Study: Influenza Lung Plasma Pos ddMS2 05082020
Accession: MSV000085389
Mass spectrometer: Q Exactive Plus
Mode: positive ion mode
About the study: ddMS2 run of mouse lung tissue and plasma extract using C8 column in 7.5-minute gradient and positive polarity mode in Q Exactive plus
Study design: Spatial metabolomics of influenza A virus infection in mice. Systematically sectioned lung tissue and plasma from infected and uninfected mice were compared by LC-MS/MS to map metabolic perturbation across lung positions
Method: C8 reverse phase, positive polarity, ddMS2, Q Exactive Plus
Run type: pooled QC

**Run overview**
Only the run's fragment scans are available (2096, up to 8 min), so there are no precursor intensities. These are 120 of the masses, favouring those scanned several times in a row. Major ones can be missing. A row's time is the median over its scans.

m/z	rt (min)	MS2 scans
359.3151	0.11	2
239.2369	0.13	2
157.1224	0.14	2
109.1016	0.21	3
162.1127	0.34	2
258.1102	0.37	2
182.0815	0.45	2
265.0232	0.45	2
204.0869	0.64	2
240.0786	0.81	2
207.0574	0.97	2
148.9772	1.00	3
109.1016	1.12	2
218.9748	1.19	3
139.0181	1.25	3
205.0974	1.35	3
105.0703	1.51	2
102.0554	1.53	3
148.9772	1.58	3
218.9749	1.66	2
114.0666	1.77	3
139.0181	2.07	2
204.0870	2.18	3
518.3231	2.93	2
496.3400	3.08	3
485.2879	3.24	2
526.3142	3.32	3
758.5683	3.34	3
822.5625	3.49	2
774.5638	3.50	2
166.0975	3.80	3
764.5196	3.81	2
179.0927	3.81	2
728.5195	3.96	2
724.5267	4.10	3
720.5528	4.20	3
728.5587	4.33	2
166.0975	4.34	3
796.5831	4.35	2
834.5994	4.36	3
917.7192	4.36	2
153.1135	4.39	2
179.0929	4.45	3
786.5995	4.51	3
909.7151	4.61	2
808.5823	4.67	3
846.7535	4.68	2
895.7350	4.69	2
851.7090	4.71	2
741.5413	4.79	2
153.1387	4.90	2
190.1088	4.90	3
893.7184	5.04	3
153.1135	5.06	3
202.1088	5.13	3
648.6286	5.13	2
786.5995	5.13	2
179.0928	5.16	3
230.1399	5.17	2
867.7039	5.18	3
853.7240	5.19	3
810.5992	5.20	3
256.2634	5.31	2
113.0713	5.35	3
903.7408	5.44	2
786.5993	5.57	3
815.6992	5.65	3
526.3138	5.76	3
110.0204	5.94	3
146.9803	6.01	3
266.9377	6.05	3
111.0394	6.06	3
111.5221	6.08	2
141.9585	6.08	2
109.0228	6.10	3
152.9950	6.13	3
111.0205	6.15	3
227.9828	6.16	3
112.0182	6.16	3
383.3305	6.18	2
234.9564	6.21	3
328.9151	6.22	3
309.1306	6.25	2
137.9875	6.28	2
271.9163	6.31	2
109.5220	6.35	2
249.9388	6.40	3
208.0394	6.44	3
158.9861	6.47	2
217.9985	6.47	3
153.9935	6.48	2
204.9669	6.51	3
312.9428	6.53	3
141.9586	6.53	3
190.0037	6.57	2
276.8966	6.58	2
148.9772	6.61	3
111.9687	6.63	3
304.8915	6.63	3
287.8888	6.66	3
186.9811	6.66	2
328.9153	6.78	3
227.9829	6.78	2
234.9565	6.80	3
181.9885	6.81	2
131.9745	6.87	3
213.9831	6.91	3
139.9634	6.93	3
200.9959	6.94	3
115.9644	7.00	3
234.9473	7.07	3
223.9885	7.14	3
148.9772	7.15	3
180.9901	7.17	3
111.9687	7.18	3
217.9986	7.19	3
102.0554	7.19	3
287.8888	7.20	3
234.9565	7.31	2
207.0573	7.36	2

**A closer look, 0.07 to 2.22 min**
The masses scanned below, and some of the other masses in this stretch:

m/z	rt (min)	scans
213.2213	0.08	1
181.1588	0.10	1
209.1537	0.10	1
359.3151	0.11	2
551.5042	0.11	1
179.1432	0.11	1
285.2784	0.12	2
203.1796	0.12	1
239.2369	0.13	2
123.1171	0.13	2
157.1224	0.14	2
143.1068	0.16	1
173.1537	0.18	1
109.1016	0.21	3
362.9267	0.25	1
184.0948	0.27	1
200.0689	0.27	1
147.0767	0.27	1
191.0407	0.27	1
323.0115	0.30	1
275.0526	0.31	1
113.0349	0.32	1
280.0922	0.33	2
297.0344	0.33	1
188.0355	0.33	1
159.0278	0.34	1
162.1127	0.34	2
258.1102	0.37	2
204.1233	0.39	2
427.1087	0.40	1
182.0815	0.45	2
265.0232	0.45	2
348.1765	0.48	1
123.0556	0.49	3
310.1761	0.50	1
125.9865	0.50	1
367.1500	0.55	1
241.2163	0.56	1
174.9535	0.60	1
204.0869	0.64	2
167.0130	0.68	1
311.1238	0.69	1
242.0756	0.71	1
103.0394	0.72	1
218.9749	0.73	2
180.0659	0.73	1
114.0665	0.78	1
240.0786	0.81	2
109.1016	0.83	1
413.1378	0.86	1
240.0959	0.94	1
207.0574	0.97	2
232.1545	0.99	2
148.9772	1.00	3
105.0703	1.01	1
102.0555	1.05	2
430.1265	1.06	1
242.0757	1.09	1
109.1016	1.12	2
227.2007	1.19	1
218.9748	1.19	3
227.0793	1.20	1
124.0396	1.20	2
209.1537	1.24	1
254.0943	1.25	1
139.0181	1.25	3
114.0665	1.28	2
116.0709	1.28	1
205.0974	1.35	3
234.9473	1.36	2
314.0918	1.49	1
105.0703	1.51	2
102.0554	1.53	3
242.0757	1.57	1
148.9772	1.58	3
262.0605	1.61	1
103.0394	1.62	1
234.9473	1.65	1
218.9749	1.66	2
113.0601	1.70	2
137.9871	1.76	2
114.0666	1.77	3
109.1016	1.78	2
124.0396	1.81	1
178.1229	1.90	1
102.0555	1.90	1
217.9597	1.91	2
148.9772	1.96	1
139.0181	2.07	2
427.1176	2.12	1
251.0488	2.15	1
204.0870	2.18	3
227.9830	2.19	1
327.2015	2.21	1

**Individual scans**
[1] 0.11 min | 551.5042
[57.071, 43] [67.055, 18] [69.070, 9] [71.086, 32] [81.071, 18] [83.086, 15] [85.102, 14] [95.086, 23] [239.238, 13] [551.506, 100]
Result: Tentative composition C35H67O4+.
Fragment ions:
- m/z 551.506 C35H67O4+ precursor
- m/z 239.238 C16H31O+
- m/z 95.086 C7H11+
- m/z 85.102 C6H13+
- m/z 83.086 C6H11+
- m/z 81.071 C6H9+
- m/z 71.086 C5H11+
- m/z 69.070 C5H9+
- m/z 67.055 C5H7+
- m/z 57.071 C4H9+

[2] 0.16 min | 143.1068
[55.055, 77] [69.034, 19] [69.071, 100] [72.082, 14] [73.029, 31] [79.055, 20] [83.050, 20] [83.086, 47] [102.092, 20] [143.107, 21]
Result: Ion C8H15O2+, likely [M+H]+ of C8H14O2; structure open. Estimated probability 0.74. Class: Lactones.
Ranked candidates for C8H14O2 [M+H]+:
- gamma-Octanolactone, CCCCC1CCC(=O)O1, p=0.21
- CCCC1CCCC(=O)O1, p=0.15
- 5-butan-2-yloxolan-2-one, CCC(C)C1CCC(=O)O1, p=0.03
- none of these, p=0.61
Fragment ions:
- m/z 143.107 C8H15O2+ precursor
- m/z 83.086 C6H11+
- m/z 83.050 C5H7O+
- m/z 79.055 C6H7+
- m/z 73.029 C3H5O2+
- m/z 69.071 C5H9+
- m/z 69.034 C4H5O+
- m/z 55.055 C4H7+

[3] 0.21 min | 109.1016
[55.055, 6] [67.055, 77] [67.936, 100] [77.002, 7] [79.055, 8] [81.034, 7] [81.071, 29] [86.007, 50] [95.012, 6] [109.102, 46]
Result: Ion formula C8H13+; adduct and structure open. This scan alone may not settle the call.

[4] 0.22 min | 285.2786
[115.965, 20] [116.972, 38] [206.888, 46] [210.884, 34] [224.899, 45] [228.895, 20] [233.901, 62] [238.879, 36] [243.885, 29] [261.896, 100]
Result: Reads as inorganic or metal-containing ion. Estimated probability 0.80.

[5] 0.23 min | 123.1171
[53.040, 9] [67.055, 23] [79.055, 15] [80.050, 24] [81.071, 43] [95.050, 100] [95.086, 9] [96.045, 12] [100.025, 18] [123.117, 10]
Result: Ion formula C9H15+; adduct and structure open.

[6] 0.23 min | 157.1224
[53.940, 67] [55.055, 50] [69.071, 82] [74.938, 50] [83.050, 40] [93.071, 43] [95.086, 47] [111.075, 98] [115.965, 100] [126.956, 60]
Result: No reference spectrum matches. Formula: undetermined. Low-mass fragments fit 95.086 C7H11+, 83.050 C5H7O+, 69.071 C5H9+, 55.055 C4H7+.

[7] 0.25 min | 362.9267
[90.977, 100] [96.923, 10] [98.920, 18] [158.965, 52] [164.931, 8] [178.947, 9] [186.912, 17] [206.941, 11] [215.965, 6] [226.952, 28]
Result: Reads as salt cluster ion. This scan alone may not settle the call. Estimated probability 0.78.

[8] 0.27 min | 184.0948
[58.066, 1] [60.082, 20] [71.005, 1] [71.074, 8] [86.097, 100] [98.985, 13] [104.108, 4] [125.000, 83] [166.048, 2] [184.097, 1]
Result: Tentative composition C7H15NNaO3+. This scan alone may not settle the call. Estimated probability 0.89.
Ranked candidates for C7H16NO3 [M+Na]+:
- Carnitine, C[N+](C)(C)CC(O)CC(=O)O, p=0.20
- none of these, p=0.80
Fragment ions:
- m/z 184.097 C7H15NNaO3+ precursor
- m/z 86.097 C5H12N+
- m/z 60.082 C3H10N+

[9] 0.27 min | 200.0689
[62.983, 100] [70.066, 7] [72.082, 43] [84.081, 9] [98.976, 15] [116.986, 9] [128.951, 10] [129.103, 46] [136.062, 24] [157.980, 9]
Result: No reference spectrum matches. Formula: undetermined. Low-mass fragments fit 136.062 C5H6N5+, 72.082 C4H10N+, 70.066 C4H8N+.

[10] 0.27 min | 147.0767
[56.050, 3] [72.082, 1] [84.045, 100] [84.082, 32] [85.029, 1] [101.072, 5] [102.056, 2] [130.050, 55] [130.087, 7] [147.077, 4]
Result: C5H10N2O3, seen as [M+H]+. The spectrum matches Glutamine, N=C(O)CCC(N)C(=O)O (MSI level 2). Compound class: Organic acids and derivatives > Carboxylic acids and derivatives.
Fragment ions:
- m/z 147.077 C5H11N2O3+ precursor
- m/z 130.050 C5H8NO3+
- m/z 102.056 C4H8NO2+
- m/z 101.072 C4H9N2O+
- m/z 85.029 C4H5O2+
- m/z 84.045 C4H6NO+
- m/z 56.050 C3H6N+

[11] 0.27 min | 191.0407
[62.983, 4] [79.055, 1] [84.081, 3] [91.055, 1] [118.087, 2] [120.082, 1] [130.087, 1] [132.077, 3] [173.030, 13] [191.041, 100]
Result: Appears at about the same time as scan 10, and together they fit one molecule, C5H10N2O3, as [M+H]+ there and [M+2Na-H]+ here. From this scan alone: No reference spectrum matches. Formula: undetermined. Precursor loses H2O to 173.030.

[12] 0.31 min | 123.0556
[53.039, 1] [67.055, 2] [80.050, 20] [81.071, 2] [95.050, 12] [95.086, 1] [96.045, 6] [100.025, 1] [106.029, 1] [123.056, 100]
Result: Tentatively Nicotinamide, NC(=O)c1cccnc1 or a related isomer (C6H6N2O, [M+H]+). Estimated probability 0.68. Class: Pyridines and derivatives.
Ranked candidates for C6H6N2O [M+H]+:
- Nicotinamide, NC(=O)c1cccnc1, p=0.48
- none of these, p=0.52
Fragment ions:
- m/z 123.056 C6H7N2O+ precursor
- m/z 106.029 C6H4NO+
- m/z 96.045 C5H6NO+
- m/z 80.050 C5H6N+
- m/z 67.055 C5H7+
- m/z 53.039 C4H5+

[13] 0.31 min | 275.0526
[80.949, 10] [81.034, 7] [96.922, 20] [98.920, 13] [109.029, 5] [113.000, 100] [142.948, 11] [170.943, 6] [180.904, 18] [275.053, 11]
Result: Tentatively COP(=O)(O)OC1C(O)C(O)C(O)C(O)C1O (C7H15O9P, [M+H]+). Estimated probability 0.68.
Ranked candidates for C7H15O9P [M+H]+:
- COP(=O)(O)OC1C(O)C(O)C(O)C(O)C1O, p=0.68
- none of these, p=0.32
Fragment ions:
- m/z 275.053 C7H16O9P+ precursor
- m/z 113.000 CH6O4P+
- m/z 109.029 C6H5O2+
- m/z 81.034 C5H5O+

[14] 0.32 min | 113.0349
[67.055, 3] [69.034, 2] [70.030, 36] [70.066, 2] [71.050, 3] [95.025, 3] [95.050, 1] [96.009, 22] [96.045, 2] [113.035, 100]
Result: Likely Uracil, O=c1cc[nH]c(=O)[nH]1 (C4H4N2O2, [M+H]+). Estimated probability 0.81. Class: Diazines.
Ranked candidates for C4H4N2O2 [M+H]+:
- Uracil, O=c1cc[nH]c(=O)[nH]1, p=0.81
- none of these, p=0.19
Fragment ions:
- m/z 113.035 C4H5N2O2+ precursor
- m/z 96.009 C4H2NO2+
- m/z 95.025 C4H3N2O+
- m/z 70.030 C3H4NO+

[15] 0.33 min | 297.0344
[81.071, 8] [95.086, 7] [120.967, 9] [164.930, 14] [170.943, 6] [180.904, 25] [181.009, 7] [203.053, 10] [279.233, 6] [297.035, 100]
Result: Elutes with scan 13, and the two masses fit one molecule, C7H15O9P, as [M+H]+ there and [M+Na]+ here. The ion is then C7H15NaO9P+.

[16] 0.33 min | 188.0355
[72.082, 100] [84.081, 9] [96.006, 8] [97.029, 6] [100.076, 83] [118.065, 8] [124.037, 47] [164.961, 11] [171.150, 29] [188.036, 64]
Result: Likely Methionine sulfoxide, C[S+]([O-])CCC(N)C(=O)O (C5H11NO3S, [M+Na]+). Estimated probability 0.84.
Ranked candidates for C5H11NO3S [M+Na]+:
- Methionine sulfoxide, C[S+]([O-])CCC(N)C(=O)O, p=0.84
- none of these, p=0.16
Fragment ions:
- m/z 188.036 C5H11NNaO3S+ precursor
- m/z 124.037 C4H7NNaO2+
- m/z 100.076 C5H10NO+
- m/z 97.029 C5H5O2+
- m/z 96.006 C2H3NNaO2+
- m/z 84.081 C5H10N+
- m/z 72.082 C4H10N+

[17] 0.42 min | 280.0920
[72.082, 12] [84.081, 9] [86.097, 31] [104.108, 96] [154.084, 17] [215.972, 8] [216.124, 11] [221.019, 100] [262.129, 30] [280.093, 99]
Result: Tentatively Glycero-3-phosphocholine, C[N+](C)(C)CCOP(=O)([O-])OCC(O)CO (C8H20NO6P, [M+Na]+). Estimated probability 0.63. Class: Glycerophospholipids.
Ranked candidates for C8H20NO6P [M+Na]+:
- Glycero-3-phosphocholine, C[N+](C)(C)CCOP(=O)([O-])OCC(O)CO, p=0.63
- beta-glycerylphosphocholine, C[N+](C)(C)CCOP(=O)([O-])OC(CO)CO, p=0.08
- none of these, p=0.29
Fragment ions:
- m/z 280.093 C8H20NNaO6P+ precursor
- m/z 221.019 C5H11NaO6P+
- m/z 154.084 C6H13NNaO2+
- m/z 104.108 C5H14NO+
- m/z 86.097 C5H12N+
- m/z 84.081 C5H10N+
- m/z 72.082 C4H10N+

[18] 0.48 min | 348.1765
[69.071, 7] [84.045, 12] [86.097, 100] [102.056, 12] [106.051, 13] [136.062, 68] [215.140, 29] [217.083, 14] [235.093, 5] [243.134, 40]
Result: Tentatively Ile-Glu-Ser, CCC(C)C(N)C(=O)NC(CCC(=O)O)C(=O)NC(CO)C(=O)O or a related isomer (C14H25N3O7, [M+H]+). Estimated probability 0.56. Class: Polypeptides.
Fragment ions:
- m/z 243.134 C11H19N2O4+
- m/z 235.093 C8H15N2O6+
- m/z 217.083 C8H13N2O5+
- m/z 215.140 C10H19N2O3+
- m/z 136.062 C4H10NO4+
- m/z 106.051 C3H8NO3+
- m/z 102.056 C4H8NO2+
- m/z 86.097 C5H12N+
- m/z 84.045 C4H6NO+
- m/z 69.071 C5H9+

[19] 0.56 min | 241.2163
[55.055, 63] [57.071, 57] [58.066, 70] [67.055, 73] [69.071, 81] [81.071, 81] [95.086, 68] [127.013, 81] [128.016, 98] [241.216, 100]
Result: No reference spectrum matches. Formula: undetermined. Low-mass fragments fit 95.086 C7H11+, 81.071 C6H9+, 69.071 C5H9+, 67.055 C5H7+, 57.071 C4H9+, 55.055 C4H7+.

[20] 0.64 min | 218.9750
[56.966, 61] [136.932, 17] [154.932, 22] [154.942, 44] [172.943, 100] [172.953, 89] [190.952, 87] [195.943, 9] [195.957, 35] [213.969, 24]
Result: Reads as inorganic or metal-containing ion. Estimated probability 0.80.

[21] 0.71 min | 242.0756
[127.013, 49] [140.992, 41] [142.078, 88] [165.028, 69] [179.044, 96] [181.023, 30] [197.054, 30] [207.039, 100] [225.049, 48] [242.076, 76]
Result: Ion formula C12H15ClNO2+; adduct and structure open. The selected precursor is its M+2 isotope peak.

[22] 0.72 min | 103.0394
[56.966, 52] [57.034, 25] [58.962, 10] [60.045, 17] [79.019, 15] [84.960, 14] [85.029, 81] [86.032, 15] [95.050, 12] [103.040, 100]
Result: Ion formula C4H7O3+; adduct and structure open. Possibly formed in the source.

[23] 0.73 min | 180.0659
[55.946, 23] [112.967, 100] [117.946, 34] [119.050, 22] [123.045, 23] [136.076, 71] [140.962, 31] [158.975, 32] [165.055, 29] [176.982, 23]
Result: Ion formula C9H10NO3+; adduct and structure open. This scan alone may not settle the call. Much of the strong signal is not assigned to this ion.

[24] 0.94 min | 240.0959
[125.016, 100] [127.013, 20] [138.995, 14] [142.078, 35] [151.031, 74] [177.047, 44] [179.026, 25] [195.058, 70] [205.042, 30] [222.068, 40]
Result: Likely Ketamine, CNC1(c2ccccc2Cl)CCCCC1=O (C13H16ClNO, [M+H]+). The selected precursor is its M+2 isotope peak. Estimated probability 0.73.

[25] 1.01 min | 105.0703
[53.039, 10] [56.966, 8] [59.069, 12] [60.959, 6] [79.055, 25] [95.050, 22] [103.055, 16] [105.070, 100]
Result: Ion formula C8H9+; adduct and structure open.

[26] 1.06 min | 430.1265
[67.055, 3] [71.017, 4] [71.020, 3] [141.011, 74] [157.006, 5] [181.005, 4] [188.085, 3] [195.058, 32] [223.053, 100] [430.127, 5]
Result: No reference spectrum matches. Ranked ion formulas (unconfirmed): C19H25ClNO8+, score 0.20.

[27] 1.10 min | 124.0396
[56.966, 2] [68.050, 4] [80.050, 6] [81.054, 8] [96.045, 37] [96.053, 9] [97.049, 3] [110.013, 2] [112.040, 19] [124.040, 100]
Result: Ion C6H6NO2+, likely [M+H]+ of C6H5NO2; structure open. Estimated probability 0.82. Class: Pyridines and derivatives.
Ranked candidates for C6H5NO2 [M+H]+:
- nicotinic acid, O=C(O)c1cccnc1, p=0.11
- 1H-azepine-2,3-dione, O=c1cccc[nH]c1=O, p=0.03
- none of these, p=0.86
Fragment ions:
- m/z 124.040 C6H6NO2+ precursor
- m/z 96.045 C5H6NO+
- m/z 80.050 C5H6N+
- m/z 68.050 C4H6N+

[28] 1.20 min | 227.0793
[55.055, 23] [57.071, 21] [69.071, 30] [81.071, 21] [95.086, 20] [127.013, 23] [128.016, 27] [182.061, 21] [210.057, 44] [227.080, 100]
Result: Ion formula C11H12N2NaO2+; adduct and structure open.

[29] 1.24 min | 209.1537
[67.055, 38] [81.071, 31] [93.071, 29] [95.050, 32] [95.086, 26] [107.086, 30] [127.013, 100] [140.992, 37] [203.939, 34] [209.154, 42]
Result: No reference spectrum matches. Formula: undetermined. Low-mass fragments fit 107.086 C8H11+, 95.086 C7H11+, 95.050 C6H7O+, 93.071 C7H9+, 81.071 C6H9+, 67.055 C5H7+.

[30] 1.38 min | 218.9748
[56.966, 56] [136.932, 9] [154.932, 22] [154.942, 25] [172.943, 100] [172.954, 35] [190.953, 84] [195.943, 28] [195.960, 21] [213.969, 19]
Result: Reads as inorganic or metal-containing ion. Estimated probability 0.80.

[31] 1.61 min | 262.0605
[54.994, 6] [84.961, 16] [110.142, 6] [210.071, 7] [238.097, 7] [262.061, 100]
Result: Ion formula C12H14ClNNaO2+; adduct and structure open. Another ion of the same compound would help confirm this.

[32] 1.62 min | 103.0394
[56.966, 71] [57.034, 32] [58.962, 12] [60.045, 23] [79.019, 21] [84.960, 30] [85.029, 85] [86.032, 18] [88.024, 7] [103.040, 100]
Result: Ion formula C4H7O3+; adduct and structure open. Possibly formed in the source.

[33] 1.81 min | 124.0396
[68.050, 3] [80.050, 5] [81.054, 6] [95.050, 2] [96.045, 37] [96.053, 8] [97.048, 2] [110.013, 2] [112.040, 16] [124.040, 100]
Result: Ion C6H6NO2+, likely [M+H]+ of C6H5NO2; structure open. Estimated probability 0.84. Class: Pyridines and derivatives.
Ranked candidates for C6H5NO2 [M+H]+:
- nicotinic acid, O=C(O)c1cccnc1, p=0.12
- 1H-azepine-2,3-dione, O=c1cccc[nH]c1=O, p=0.03
- none of these, p=0.85
Fragment ions:
- m/z 124.040 C6H6NO2+ precursor
- m/z 96.045 C5H6NO+
- m/z 80.050 C5H6N+
- m/z 68.050 C4H6N+

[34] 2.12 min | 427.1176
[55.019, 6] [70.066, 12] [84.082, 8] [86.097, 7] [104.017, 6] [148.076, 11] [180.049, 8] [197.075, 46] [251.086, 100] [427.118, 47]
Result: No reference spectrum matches. Ranked ion formulas (unconfirmed): C18H23N2O8S+, score 0.13. Low-mass fragments fit 86.097 C5H12N+, 84.082 C5H10N+, 70.066 C4H8N+.

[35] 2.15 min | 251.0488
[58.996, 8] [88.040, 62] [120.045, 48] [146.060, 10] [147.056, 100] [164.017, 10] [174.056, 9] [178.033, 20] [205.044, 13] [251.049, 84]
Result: Ion C11H11N2O3S+, likely [M+H]+ of C11H10N2O3S; structure open. This scan alone may not settle the call. Estimated probability 0.91.
Ranked candidates for C11H10N2O3S [M+H]+:
- O=C(O)C1CSC2(N1)C(=O)Nc1ccccc12, p=0.24
- O=C(O)C1CSC2Nc3ccccc3C(=O)N21 (in silico), p=0.08
- none of these, p=0.68
Fragment ions:
- m/z 251.049 C11H11N2O3S+ precursor
- m/z 205.044 C10H9N2OS+
- m/z 178.033 C9H8NOS+
- m/z 174.056 C10H8NO2+
- m/z 164.017 C8H6NOS+
- m/z 147.056 C8H7N2O+
- m/z 146.060 C9H8NO+
- m/z 120.045 C7H6NO+
- m/z 88.040 C3H6NO2+
- m/z 58.996 C2H3S+

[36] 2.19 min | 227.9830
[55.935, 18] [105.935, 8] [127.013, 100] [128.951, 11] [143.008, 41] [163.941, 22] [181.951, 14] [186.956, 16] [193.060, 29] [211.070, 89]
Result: Reads as inorganic or metal-containing ion. This scan alone may not settle the call. Estimated probability 0.78.

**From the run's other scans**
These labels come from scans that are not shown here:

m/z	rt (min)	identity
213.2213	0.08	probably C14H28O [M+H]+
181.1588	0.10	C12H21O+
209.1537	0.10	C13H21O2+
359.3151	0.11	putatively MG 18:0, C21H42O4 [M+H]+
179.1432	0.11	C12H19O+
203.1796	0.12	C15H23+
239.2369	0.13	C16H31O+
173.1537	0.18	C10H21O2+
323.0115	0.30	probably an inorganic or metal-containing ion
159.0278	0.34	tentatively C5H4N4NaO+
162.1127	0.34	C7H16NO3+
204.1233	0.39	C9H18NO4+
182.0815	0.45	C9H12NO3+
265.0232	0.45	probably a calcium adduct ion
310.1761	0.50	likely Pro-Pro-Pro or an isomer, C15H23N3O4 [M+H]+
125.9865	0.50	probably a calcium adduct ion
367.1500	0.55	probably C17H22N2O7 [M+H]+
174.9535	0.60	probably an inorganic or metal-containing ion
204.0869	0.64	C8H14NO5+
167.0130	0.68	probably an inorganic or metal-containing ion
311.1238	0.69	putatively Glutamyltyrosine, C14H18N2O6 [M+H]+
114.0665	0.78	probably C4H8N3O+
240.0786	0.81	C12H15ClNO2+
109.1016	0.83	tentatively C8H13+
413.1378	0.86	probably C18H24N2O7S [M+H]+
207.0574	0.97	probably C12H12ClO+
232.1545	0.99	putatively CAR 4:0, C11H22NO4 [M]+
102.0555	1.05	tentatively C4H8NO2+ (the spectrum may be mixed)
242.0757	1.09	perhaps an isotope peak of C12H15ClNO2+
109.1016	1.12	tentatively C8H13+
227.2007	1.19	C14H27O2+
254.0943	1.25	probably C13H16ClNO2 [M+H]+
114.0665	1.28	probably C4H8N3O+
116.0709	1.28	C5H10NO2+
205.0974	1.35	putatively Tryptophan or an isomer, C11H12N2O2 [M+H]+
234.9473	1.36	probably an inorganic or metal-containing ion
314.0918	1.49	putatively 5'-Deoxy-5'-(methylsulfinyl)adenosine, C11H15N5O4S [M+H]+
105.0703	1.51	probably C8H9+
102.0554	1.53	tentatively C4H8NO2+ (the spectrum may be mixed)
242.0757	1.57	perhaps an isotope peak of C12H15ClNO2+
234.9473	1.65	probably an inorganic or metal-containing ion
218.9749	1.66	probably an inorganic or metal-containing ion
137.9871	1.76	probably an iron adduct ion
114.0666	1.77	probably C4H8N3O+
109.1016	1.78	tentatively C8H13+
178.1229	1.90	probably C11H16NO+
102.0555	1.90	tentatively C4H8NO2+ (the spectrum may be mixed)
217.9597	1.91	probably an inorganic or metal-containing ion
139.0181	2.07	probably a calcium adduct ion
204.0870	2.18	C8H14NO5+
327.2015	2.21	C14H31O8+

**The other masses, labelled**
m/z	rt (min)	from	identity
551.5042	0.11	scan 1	tentatively C35H67O4+
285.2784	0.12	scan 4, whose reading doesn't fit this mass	unlabelled
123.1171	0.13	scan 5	probably C9H15+
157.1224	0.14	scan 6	unlabelled
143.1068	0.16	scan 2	probably C8H14O2 [M+H]+
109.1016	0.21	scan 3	probably C8H13+
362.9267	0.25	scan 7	probably a salt cluster ion
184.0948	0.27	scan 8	tentatively C7H15NNaO3+
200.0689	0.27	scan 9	unlabelled
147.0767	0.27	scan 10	putatively Glutamine, C5H10N2O3 [M+H]+
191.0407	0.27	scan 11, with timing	probably [M+2Na-H]+ of the molecule that gives 147.0767 (putatively Glutamine)
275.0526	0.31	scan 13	tentatively COP(=O)(O)OC1C(O)C(O)C(O)C(O)C1O, C7H15O9P [M+H]+
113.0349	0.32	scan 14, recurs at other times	likely Uracil, C4H4N2O2 [M+H]+ (perhaps background, or a peak's tail)
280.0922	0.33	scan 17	tentatively Glycero-3-phosphocholine, C8H20NO6P [M+Na]+
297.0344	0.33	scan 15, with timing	probably [M+Na]+ of the molecule that gives 275.0526 (tentatively COP(=O)(O)OC1C(O)C(O)C(O)C(O)C1O)
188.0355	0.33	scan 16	likely Methionine sulfoxide, C5H11NO3S [M+Na]+
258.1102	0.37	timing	probably [M+H]+ of the molecule that gives 280.0922 (tentatively Glycero-3-phosphocholine)
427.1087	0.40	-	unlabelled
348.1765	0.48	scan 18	tentatively Ile-Glu-Ser or an isomer, C14H25N3O7 [M+H]+
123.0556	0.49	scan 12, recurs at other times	tentatively Nicotinamide or an isomer, C6H6N2O [M+H]+ (perhaps background, or a peak's tail)
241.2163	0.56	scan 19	unlabelled
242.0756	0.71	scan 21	perhaps an isotope peak of C12H15ClNO2+
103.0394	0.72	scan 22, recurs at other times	probably C4H7O3+ (perhaps background, or a peak's tail)
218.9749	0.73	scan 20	probably an inorganic or metal-containing ion
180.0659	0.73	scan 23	probably C9H10NO3+ (the spectrum may be mixed)
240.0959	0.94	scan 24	perhaps an isotope peak of C13H17ClNO+
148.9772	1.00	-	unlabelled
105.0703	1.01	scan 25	probably C8H9+
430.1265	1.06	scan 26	unlabelled
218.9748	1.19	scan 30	probably an inorganic or metal-containing ion
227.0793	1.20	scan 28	probably C11H12N2NaO2+
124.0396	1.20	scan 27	probably C6H5NO2 [M+H]+
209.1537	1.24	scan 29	unlabelled
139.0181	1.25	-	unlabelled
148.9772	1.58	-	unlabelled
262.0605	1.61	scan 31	probably C12H14ClNNaO2+
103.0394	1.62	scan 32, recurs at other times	probably C4H7O3+ (perhaps background, or a peak's tail)
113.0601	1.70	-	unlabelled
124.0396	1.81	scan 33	probably C6H5NO2 [M+H]+
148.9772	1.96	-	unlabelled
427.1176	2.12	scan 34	unlabelled
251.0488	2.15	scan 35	probably C11H10N2O3S [M+H]+
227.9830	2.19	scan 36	probably an inorganic or metal-containing ion

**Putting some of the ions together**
- At 0.27 min, 2 masses probably come from one molecule, putatively Glutamine (C5H10N2O3): 147.0767 [M+H]+ and 191.0407 [M+2Na-H]+.
- At 0.31 min, 2 masses probably come from one molecule, tentatively COP(=O)(O)OC1C(O)C(O)C(O)C(O)C1O (C7H15O9P): 275.0526 [M+H]+ and 297.0344 [M+Na]+.
- At 0.33 min, 2 masses probably come from one molecule, tentatively Glycero-3-phosphocholine (C8H20NO6P): 280.0922 [M+Na]+ and 258.1102 [M+H]+.